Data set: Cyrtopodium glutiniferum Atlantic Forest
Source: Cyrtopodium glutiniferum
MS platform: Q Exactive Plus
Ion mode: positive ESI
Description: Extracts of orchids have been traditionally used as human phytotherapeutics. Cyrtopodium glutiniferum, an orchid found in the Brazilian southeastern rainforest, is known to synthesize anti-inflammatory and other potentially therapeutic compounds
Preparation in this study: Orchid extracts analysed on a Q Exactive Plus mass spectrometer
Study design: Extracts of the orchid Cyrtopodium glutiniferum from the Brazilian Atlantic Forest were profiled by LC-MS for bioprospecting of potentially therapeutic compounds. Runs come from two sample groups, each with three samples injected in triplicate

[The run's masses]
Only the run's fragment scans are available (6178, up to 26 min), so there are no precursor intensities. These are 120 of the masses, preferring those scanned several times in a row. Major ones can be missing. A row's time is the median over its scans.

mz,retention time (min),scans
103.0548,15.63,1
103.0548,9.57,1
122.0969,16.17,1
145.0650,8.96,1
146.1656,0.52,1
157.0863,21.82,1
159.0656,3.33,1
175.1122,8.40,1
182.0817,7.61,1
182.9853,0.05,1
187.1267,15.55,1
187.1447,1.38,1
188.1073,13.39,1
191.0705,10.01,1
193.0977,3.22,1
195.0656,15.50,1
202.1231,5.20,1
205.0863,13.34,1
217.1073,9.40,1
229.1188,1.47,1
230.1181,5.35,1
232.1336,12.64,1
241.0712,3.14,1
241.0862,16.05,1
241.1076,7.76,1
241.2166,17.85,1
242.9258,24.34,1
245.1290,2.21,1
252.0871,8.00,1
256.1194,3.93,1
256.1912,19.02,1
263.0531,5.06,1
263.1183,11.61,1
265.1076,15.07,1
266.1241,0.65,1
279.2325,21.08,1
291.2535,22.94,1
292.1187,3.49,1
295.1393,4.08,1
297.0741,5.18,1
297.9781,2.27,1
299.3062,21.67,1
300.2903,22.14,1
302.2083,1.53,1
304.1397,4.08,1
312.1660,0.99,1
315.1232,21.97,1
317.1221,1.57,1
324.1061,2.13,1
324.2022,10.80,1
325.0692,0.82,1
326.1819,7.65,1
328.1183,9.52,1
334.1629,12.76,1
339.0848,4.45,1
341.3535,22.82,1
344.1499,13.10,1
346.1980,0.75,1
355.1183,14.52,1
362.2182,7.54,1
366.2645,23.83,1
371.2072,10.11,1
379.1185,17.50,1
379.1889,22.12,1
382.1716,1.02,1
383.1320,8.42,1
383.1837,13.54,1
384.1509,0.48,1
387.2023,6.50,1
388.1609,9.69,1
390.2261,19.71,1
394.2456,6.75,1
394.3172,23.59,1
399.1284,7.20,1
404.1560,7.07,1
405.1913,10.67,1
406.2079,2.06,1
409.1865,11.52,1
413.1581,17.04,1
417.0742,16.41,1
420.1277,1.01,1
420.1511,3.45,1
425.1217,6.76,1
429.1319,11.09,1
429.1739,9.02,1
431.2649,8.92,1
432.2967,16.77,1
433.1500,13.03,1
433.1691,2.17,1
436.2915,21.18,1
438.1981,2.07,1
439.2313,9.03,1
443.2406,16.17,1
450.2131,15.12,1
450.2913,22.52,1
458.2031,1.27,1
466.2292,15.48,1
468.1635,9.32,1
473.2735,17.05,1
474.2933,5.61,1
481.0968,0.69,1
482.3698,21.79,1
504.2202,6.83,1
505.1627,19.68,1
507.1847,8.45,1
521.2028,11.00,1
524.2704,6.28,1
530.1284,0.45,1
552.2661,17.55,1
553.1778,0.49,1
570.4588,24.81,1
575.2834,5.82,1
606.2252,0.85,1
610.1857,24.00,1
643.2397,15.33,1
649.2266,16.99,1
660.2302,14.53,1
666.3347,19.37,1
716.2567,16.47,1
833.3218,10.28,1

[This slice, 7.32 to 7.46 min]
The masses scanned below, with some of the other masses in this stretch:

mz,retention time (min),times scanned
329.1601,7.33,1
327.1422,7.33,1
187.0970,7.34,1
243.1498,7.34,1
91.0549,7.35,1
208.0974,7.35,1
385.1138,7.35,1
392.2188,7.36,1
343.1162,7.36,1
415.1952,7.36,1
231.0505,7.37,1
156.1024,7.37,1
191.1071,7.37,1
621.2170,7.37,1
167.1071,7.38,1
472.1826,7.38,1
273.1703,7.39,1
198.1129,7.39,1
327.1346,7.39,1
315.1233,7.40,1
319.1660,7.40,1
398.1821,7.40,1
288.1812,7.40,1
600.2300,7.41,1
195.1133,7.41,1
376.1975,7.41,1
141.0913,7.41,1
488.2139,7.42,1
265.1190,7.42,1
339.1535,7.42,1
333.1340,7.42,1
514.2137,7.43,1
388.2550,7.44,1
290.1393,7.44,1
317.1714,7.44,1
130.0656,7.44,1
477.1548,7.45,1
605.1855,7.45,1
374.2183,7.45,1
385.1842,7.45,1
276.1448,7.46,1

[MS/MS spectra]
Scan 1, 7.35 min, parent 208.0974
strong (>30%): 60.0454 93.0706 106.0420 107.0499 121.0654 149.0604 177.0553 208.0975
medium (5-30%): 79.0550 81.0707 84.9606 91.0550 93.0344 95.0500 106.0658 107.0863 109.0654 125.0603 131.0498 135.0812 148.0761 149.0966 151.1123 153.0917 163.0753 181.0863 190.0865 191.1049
Ion formula C11H14NO3+; adduct and structure open. (p = 1.00).
Assigned peaks: 60.0454 C2H6NO+; 79.0550 C6H7+; 81.0707 C6H9+; 91.0550 C7H7+; 93.0344 C6H5O+; 93.0706 C7H9+; 95.0500 C6H7O+; 106.0420 C7H6O+•; 106.0658 C7H8N+; 107.0499 C7H7O+; 107.0863 C8H11+; 109.0654 C7H9O+ (loss of C4H5NO2); 121.0654 C8H9O+ (loss of C3H5NO2); 125.0603 C7H9O2+ (loss of C4H5NO); 131.0498 C9H7O+ (loss of C2H7NO2); 135.0812 C9H11O+ (loss of C2H3NO2); 148.0761 C9H10NO+ (loss of C2H4O2); 149.0604 C9H9O2+ (loss of C2H5NO); 149.0966 C10H13O+ (loss of CHNO2); 153.0917 C9H13O2+ (loss of C2HNO); 163.0753 C10H11O2+ (loss of CH3NO); 177.0553 C10H9O3+ (loss of CH5N); 181.0863 C10H13O3+ (loss of HCN); 190.0865 C11H12NO2+ (loss of H2O); 208.0975 precursor

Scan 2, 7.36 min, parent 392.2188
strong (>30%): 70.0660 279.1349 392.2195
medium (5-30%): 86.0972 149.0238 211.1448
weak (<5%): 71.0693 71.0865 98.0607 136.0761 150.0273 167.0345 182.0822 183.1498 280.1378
Tentatively Ile-Pro-Tyr, CCC(C)C(N)C(=O)N1CCCC1C(=O)NC(Cc1ccc(O)cc1)C(=O)O or a related isomer (C20H29N3O5, [M+H]+). (p = 0.53).
Assigned peaks: 70.0660 C4H8N+; 86.0972 C5H12N+; 149.0238 C8H5O3+; 183.1498 C10H19N2O+; 211.1448 C11H19N2O2+; 279.1349 C14H19N2O4+; 392.2195 precursor
Structure candidates for C20H29N3O5 [M+H]+, most likely first: Ile-Pro-Tyr, CCC(C)C(N)C(=O)N1CCCC1C(=O)NC(Cc1ccc(O)cc1)C(=O)O, p=0.29; Leu-Pro-Tyr, CC(C)CC(N)C(=O)N1CCCC1C(=O)NC(Cc1ccc(O)cc1)C(=O)O, p=0.15; not listed, p=0.56

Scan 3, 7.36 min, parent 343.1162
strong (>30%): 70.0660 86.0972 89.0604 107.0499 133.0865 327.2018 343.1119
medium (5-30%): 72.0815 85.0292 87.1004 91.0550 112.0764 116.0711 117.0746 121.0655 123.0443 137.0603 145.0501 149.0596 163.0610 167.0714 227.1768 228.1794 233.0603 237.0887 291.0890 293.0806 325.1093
Low-mass fragments fit 167.0714 C9H11O3+, 163.0610 C6H11O5+, 145.0501 C6H9O4+, 137.0603 C8H9O2+, 133.0865 C6H13O3+, 123.0443 C7H7O2+, 121.0655 C8H9O+, 116.0711 C5H10NO2+, 112.0764 C6H10NO+, 107.0499 C7H7O+, 91.0550 C7H7+, 89.0604 C4H9O2+, 86.0972 C5H12N+, 85.0292 C4H5O2+, 72.0815 C4H10N+, 70.0660 C4H8N+. Possible markers: 133.0865 (polyethylene glycol unit), 89.0604 (polyethylene glycol unit), 86.0972 (leucine or isoleucine immonium). No formula scored well. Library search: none.

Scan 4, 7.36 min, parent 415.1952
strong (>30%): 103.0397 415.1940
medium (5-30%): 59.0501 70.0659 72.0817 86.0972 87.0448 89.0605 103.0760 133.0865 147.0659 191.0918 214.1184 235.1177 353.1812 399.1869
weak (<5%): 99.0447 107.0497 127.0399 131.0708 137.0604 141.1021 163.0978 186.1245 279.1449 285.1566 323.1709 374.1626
Low-mass fragments fit 147.0659 C6H11O4+, 133.0865 C6H13O3+, 103.0760 C5H11O2+, 103.0397 C4H7O3+, 89.0605 C4H9O2+, 87.0448 C4H7O2+, 86.0972 C5H12N+, 70.0659 C4H8N+. No formula scored well. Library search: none.

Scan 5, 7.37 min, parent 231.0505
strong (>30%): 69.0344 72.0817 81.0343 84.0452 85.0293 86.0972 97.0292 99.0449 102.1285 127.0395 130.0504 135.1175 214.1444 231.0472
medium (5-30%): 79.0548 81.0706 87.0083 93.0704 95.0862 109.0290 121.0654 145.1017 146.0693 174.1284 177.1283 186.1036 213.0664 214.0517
Low-mass fragments fit 127.0395 C6H7O3+, 109.0290 C6H5O2+, 99.0449 C5H7O2+, 97.0292 C5H5O2+, 87.0083 C3H3O3+, 85.0293 C4H5O2+, 84.0452 C4H6NO+, 81.0343 C5H5O+. Possible markers: 84.0452 (glutamate or glutamine fragment). No formula scored well. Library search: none.

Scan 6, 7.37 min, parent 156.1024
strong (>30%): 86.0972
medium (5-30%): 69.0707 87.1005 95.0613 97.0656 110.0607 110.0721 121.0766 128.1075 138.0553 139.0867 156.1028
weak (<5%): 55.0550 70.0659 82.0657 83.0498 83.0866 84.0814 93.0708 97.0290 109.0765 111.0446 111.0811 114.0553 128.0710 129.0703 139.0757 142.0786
C8H14NO2+; most likely C8H13NO2 as [M+H]+. No structure assigned. (p = 0.83).
Assigned peaks: 69.0707 C5H9+ (loss of C3H5NO2); 83.0866 C6H11+ (loss of C2H3NO2); 86.0972 C5H12N+ (loss of C3H2O2); 93.0708 C7H9+ (loss of CH5NO2); 97.0290 C5H5O2+ (loss of C3H9N); 97.0656 C6H9O+ (loss of C2H5NO); 110.0607 C6H8NO+ (loss of C2H6O); 111.0811 C7H11O+ (loss of CH3NO); 128.1075 C7H14NO+ (loss of CO); 139.0757 C8H11O2+ (loss of NH3); 156.1028 precursor

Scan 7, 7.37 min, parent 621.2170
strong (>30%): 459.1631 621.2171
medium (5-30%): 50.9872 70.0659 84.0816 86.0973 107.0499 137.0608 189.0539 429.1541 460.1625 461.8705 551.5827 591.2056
Low-mass fragments fit 137.0608 C8H9O2+, 107.0499 C7H7O+, 86.0973 C5H12N+, 84.0816 C5H10N+, 70.0659 C4H8N+. Possible markers: 86.0973 (leucine or isoleucine immonium), 84.0816 (lysine or pipecolate immonium), 70.0659 (proline immonium). No formula scored well. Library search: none.

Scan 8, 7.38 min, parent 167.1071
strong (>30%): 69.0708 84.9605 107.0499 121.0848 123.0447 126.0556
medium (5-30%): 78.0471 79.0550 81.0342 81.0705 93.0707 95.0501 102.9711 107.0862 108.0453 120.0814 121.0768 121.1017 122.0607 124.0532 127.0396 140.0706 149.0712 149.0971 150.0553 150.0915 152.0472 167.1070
Losses from the precursor: H2O to 149.0971, CH2O2 to 121.1017, C2H4O2 to 107.0862. Low-mass fragments fit 149.0971 C10H13O+, 123.0447 C7H7O2+, 122.0607 C7H8NO+, 121.1017 C9H13+, 121.0768 C7H9N2+, 120.0814 C8H10N+, 108.0453 C6H6NO+, 107.0862 C8H11+, 107.0499 C7H7O+, 95.0501 C6H7O+, 93.0707 C7H9+, 81.0705 C6H9+, 81.0342 C5H5O+, 79.0550 C6H7+. Possible markers: 120.0814 (phenylalanine immonium). No formula scored well. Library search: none.

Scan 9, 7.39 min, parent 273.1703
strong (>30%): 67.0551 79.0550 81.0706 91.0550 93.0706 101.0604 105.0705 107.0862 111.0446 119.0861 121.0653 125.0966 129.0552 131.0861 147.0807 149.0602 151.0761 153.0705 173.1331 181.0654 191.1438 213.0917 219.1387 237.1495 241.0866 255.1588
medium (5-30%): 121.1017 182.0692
Best ion formula, uncertain: C14H25O5+. (p = 0.59).
Assigned peaks: 67.0551 C5H7+; 79.0550 C6H7+; 81.0706 C6H9+; 91.0550 C7H7+; 93.0706 C7H9+; 101.0604 C5H9O2+; 105.0705 C8H9+; 107.0862 C8H11+; 111.0446 C6H7O2+; 119.0861 C9H11+; 121.0653 C8H9O+; 121.1017 C9H13+; 125.0966 C8H13O+; 129.0552 C6H9O3+; 131.0861 C10H11+; 147.0807 C10H11O+; 149.0602 C9H9O2+; 173.1331 C13H17+; 191.1438 C13H19O+; 219.1387 C14H19O2+ (loss of 3 H2O); 237.1495 C14H21O3+ (loss of 2 H2O)

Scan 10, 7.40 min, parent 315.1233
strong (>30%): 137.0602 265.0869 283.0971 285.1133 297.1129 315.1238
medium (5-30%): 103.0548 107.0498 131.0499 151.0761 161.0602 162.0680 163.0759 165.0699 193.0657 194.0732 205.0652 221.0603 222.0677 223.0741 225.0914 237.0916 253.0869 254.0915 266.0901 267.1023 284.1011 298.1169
Ion formula C18H19O5+; adduct and structure open. (p = 1.00).
Assigned peaks: 103.0548 C8H7+; 107.0498 C7H7O+; 131.0499 C9H7O+; 137.0602 C8H9O2+; 151.0761 C9H11O2+; 161.0602 C10H9O2+; 162.0680 C10H10O2+•; 163.0759 C10H11O2+; 165.0699 C13H9+; 193.0657 C14H9O+; 194.0732 C14H10O+•; 205.0652 C15H9O+; 221.0603 C15H9O2+; 225.0914 C15H13O2+ (loss of C3H6O3); 237.0916 C16H13O2+ (loss of C2H6O3); 253.0869 C16H13O3+ (loss of C2H6O2); 265.0869 C17H13O3+; 267.1023 C17H15O3+ (loss of CH4O2); 283.0971 C17H15O4+ (loss of CH4O); 285.1133 C17H17O4+ (loss of CH2O); 297.1129 C18H17O4+ (loss of H2O); 315.1238 precursor

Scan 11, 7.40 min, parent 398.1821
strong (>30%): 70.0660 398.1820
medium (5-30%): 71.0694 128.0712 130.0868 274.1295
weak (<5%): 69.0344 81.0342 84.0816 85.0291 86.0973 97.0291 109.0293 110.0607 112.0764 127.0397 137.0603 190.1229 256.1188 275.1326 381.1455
Low-mass fragments fit 130.0868 C6H12NO2+, 128.0712 C6H10NO2+. No formula scored well. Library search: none.

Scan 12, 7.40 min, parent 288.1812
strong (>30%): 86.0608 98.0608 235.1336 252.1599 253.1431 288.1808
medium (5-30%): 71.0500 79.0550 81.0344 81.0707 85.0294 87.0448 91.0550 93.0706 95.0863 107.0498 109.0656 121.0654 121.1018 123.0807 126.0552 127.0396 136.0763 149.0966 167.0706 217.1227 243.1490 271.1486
Best ion formula, uncertain: C14H26NO5+. Another ion of the same compound would help confirm this. (p = 0.74).
Assigned peaks: 71.0500 C4H7O+; 79.0550 C6H7+; 81.0344 C5H5O+; 81.0707 C6H9+; 85.0294 C4H5O2+; 86.0608 C4H8NO+; 87.0448 C4H7O2+; 91.0550 C7H7+; 93.0706 C7H9+; 95.0863 C7H11+; 98.0608 C5H8NO+; 107.0498 C7H7O+; 109.0656 C7H9O+; 121.0654 C8H9O+; 121.1018 C9H13+; 123.0807 C8H11O+; 126.0552 C6H8NO2+; 127.0396 C6H7O3+; 136.0763 C8H10NO+; 149.0966 C10H13O+; 217.1227 C14H17O2+; 235.1336 C14H19O3+ (loss of 2 H2O + NH3); 252.1599 C14H22NO3+ (loss of 2 H2O); 288.1808 precursor

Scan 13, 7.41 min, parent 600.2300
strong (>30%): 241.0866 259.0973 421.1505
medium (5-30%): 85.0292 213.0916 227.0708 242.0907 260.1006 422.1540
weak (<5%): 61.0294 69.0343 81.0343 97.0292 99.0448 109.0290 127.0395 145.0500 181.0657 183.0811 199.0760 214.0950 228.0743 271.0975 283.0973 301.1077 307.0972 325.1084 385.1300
C27H38NO14+; most likely C27H34O14 as [M+NH4]+. No structure assigned. (p = 1.00).
Assigned peaks: 85.0292 C4H5O2+; 213.0916 C14H13O2+; 227.0708 C14H11O3+; 241.0866 C15H13O3+; 259.0973 C15H15O4+; 283.0973 C17H15O4+; 421.1505 C21H25O9+

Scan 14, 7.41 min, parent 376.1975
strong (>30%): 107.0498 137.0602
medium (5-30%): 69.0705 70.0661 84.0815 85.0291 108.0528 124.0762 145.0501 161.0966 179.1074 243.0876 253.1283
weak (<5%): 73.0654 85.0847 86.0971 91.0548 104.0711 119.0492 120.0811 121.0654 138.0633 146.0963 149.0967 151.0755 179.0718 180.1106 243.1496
Ion formula C17H30NO8+; adduct and structure open. (p = 1.00).
Assigned peaks: 69.0705 C5H9+; 85.0291 C4H5O2+; 107.0498 C7H7O+; 137.0602 C8H9O2+; 145.0501 C6H9O4+; 161.0966 C11H13O+; 179.0718 C10H11O3+; 179.1074 C11H15O2+; 243.0876 C11H15O6+

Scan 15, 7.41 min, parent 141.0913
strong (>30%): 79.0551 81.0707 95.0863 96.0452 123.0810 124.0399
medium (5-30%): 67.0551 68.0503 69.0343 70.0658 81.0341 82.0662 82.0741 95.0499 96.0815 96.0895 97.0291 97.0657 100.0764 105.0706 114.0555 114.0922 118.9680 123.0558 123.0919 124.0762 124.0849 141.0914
C8H13O2+; most likely C8H12O2 as [M+H]+. No structure assigned. (p = 0.81).
Assigned peaks: 67.0551 C5H7+ (loss of C3H6O2); 69.0343 C4H5O+ (loss of C4H8O); 79.0551 C6H7+ (loss of C2H6O2); 81.0341 C5H5O+ (loss of C3H8O); 81.0707 C6H9+ (loss of C2H4O2); 95.0499 C6H7O+ (loss of C2H6O); 95.0863 C7H11+ (loss of CH2O2); 97.0291 C5H5O2+ (loss of C3H8); 97.0657 C6H9O+ (loss of C2H4O); 105.0706 C8H9+ (loss of 2 H2O); 123.0810 C8H11O+ (loss of H2O); 141.0914 precursor

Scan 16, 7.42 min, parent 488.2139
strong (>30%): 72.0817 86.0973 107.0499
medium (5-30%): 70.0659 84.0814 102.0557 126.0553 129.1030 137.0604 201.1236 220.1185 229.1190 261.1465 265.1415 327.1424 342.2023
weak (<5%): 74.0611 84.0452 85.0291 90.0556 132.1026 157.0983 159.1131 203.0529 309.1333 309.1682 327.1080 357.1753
Best ion formula, uncertain: C22H34NO11+. The call may need more than this one scan. (p = 0.73).
Assigned peaks: 107.0499 C7H7O+; 137.0604 C8H9O2+; 220.1185 C9H18NO5+

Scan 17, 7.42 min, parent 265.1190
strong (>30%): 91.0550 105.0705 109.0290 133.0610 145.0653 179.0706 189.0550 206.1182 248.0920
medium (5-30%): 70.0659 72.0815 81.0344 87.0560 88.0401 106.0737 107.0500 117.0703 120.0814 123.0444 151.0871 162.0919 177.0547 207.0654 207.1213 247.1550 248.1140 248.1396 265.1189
Ion formula C13H17N2O4+; adduct and structure open. (p = 0.98).
Assigned peaks: 70.0659 C4H8N+; 72.0815 C4H10N+; 81.0344 C5H5O+; 87.0560 C3H7N2O+; 88.0401 C3H6NO2+; 91.0550 C7H7+; 105.0705 C8H9+; 107.0500 C7H7O+; 109.0290 C6H5O2+; 117.0703 C9H9+; 120.0814 C8H10N+; 123.0444 C7H7O2+; 133.0610 C4H9N2O3+; 145.0653 C10H9O+; 151.0871 C8H11N2O+; 162.0919 C10H12NO+; 177.0547 C10H9O3+ (loss of C3H8N2O); 179.0706 C10H11O3+ (loss of C3H6N2O); 189.0550 C11H9O3+ (loss of C2H8N2O); 206.1182 C12H16NO2+ (loss of CHNO2); 207.0654 C11H11O4+ (loss of C2H6N2); 265.1189 precursor

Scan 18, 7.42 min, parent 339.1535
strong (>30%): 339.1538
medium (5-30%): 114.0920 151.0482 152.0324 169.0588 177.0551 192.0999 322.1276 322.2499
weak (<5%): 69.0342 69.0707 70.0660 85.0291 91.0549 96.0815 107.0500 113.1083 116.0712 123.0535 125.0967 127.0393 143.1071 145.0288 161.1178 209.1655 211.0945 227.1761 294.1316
C14H24N2NaO6+; most likely C14H24N2O6 as [M+Na]+. No structure assigned. (p = 0.99).
Assigned peaks: 69.0342 C4H5O+; 69.0707 C5H9+; 70.0660 C4H8N+; 85.0291 C4H5O2+; 91.0549 C7H7+; 96.0815 C6H10N+; 107.0500 C7H7O+; 113.1083 C6H13N2+; 114.0920 C6H12NO+; 116.0712 C5H10NO2+; 123.0535 C4H8N2NaO+; 125.0967 C8H13O+; 127.0393 C6H7O3+; 143.1071 C8H15O2+; 145.0288 C9H5O2+; 151.0482 C5H8N2NaO2+; 152.0324 C5H7NNaO3+; 161.1178 C8H17O3+; 169.0588 C5H10N2NaO3+; 177.0551 C10H9O3+; 192.0999 C9H15NNaO2+; 209.1655 C12H21N2O+; 227.1761 C12H23N2O2+; 322.1276 C14H21NNaO6+ (loss of NH3); 339.1538 precursor

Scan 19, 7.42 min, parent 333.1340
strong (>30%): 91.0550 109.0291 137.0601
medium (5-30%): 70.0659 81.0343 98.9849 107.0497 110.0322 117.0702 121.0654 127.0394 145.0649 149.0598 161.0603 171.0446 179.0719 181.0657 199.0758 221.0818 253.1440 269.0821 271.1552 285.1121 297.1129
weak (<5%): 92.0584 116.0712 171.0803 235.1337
Ion formula C18H21O6+; adduct and structure open. (p = 0.99).
Assigned peaks: 81.0343 C5H5O+; 91.0550 C7H7+; 107.0497 C7H7O+; 109.0291 C6H5O2+; 117.0702 C9H9+; 121.0654 C8H9O+; 127.0394 C6H7O3+; 137.0601 C8H9O2+; 145.0649 C10H9O+; 149.0598 C9H9O2+; 161.0603 C10H9O2+; 171.0446 C11H7O2+; 179.0719 C10H11O3+; 181.0657 C13H9O+; 199.0758 C13H11O2+; 221.0818 C12H13O4+; 235.1337 C14H19O3+ (loss of C4H2O3); 269.0821 C16H13O4+; 297.1129 C18H17O4+ (loss of 2 H2O)

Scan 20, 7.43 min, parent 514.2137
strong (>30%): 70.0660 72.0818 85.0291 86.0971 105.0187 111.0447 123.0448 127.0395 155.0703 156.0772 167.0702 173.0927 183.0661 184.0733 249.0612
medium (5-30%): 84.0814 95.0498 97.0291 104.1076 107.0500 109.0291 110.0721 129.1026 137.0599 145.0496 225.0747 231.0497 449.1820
Low-mass fragments fit 173.0927 C7H13N2O3+, 156.0772 C6H10N3O2+, 129.1026 C6H13N2O+, 127.0395 C6H7O3+, 123.0448 C7H7O2+, 111.0447 C6H7O2+, 110.0721 C5H8N3+, 109.0291 C6H5O2+, 107.0500 C7H7O+, 105.0187 C3H5O4+, 104.1076 C5H14NO+, 97.0291 C5H5O2+, 95.0498 C6H7O+, 86.0971 C5H12N+, 85.0291 C4H5O2+, 84.0814 C5H10N+, 70.0660 C4H8N+. Possible markers: 110.0721 (histidine immonium), 104.1076 (choline), 70.0660 (proline immonium). No formula scored well. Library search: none.

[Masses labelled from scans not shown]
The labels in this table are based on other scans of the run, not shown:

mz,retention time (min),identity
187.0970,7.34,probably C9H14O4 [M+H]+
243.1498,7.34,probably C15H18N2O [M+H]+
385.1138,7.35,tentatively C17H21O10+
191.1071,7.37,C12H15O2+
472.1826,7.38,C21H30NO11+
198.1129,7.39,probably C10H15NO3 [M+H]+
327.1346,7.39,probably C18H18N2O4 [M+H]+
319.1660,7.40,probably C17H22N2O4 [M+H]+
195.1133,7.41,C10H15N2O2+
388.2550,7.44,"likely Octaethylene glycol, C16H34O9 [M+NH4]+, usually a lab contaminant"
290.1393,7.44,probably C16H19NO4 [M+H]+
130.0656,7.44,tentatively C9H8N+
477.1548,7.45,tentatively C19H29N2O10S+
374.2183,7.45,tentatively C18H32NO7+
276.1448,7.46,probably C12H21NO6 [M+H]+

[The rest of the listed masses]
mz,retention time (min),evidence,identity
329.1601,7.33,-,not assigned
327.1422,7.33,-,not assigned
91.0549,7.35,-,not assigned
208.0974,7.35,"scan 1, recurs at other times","C11H14NO3+ (perhaps background, or a peak's tail)"
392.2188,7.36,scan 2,"tentatively Ile-Pro-Tyr or an isomer, C20H29N3O5 [M+H]+"
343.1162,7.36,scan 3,not assigned
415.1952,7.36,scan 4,not assigned
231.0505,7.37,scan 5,not assigned
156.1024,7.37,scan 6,probably C8H13NO2 [M+H]+
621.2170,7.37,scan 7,not assigned
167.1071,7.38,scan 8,not assigned
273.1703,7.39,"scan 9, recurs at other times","tentatively C14H25O5+ (perhaps background, or a peak's tail)"
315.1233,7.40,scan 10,C18H19O5+
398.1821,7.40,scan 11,not assigned
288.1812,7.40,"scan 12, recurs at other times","tentatively C14H26NO5+ (perhaps background, or a peak's tail)"
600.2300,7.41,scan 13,probably C27H34O14 [M+NH4]+
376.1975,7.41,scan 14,C17H30NO8+
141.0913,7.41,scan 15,probably C8H12O2 [M+H]+
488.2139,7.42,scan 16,tentatively C22H34NO11+
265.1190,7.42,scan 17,C13H17N2O4+
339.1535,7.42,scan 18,probably C14H24N2O6 [M+Na]+
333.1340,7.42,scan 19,C18H21O6+
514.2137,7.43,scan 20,not assigned
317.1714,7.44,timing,probably [M+H]+ of the molecule that gives 339.1535 (C14H24N2O6)
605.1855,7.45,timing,probably [M+Na]+ of the molecule that gives 600.2300 (C27H34O14)
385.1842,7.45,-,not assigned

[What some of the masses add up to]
- At 7.41 min, 2 masses probably come from one molecule, C27H34O14: 600.2300 [M+NH4]+ and 605.1855 [M+Na]+.
- At 7.42 min, 2 masses probably come from one molecule, C14H24N2O6: 339.1535 [M+Na]+ and 317.1714 [M+H]+.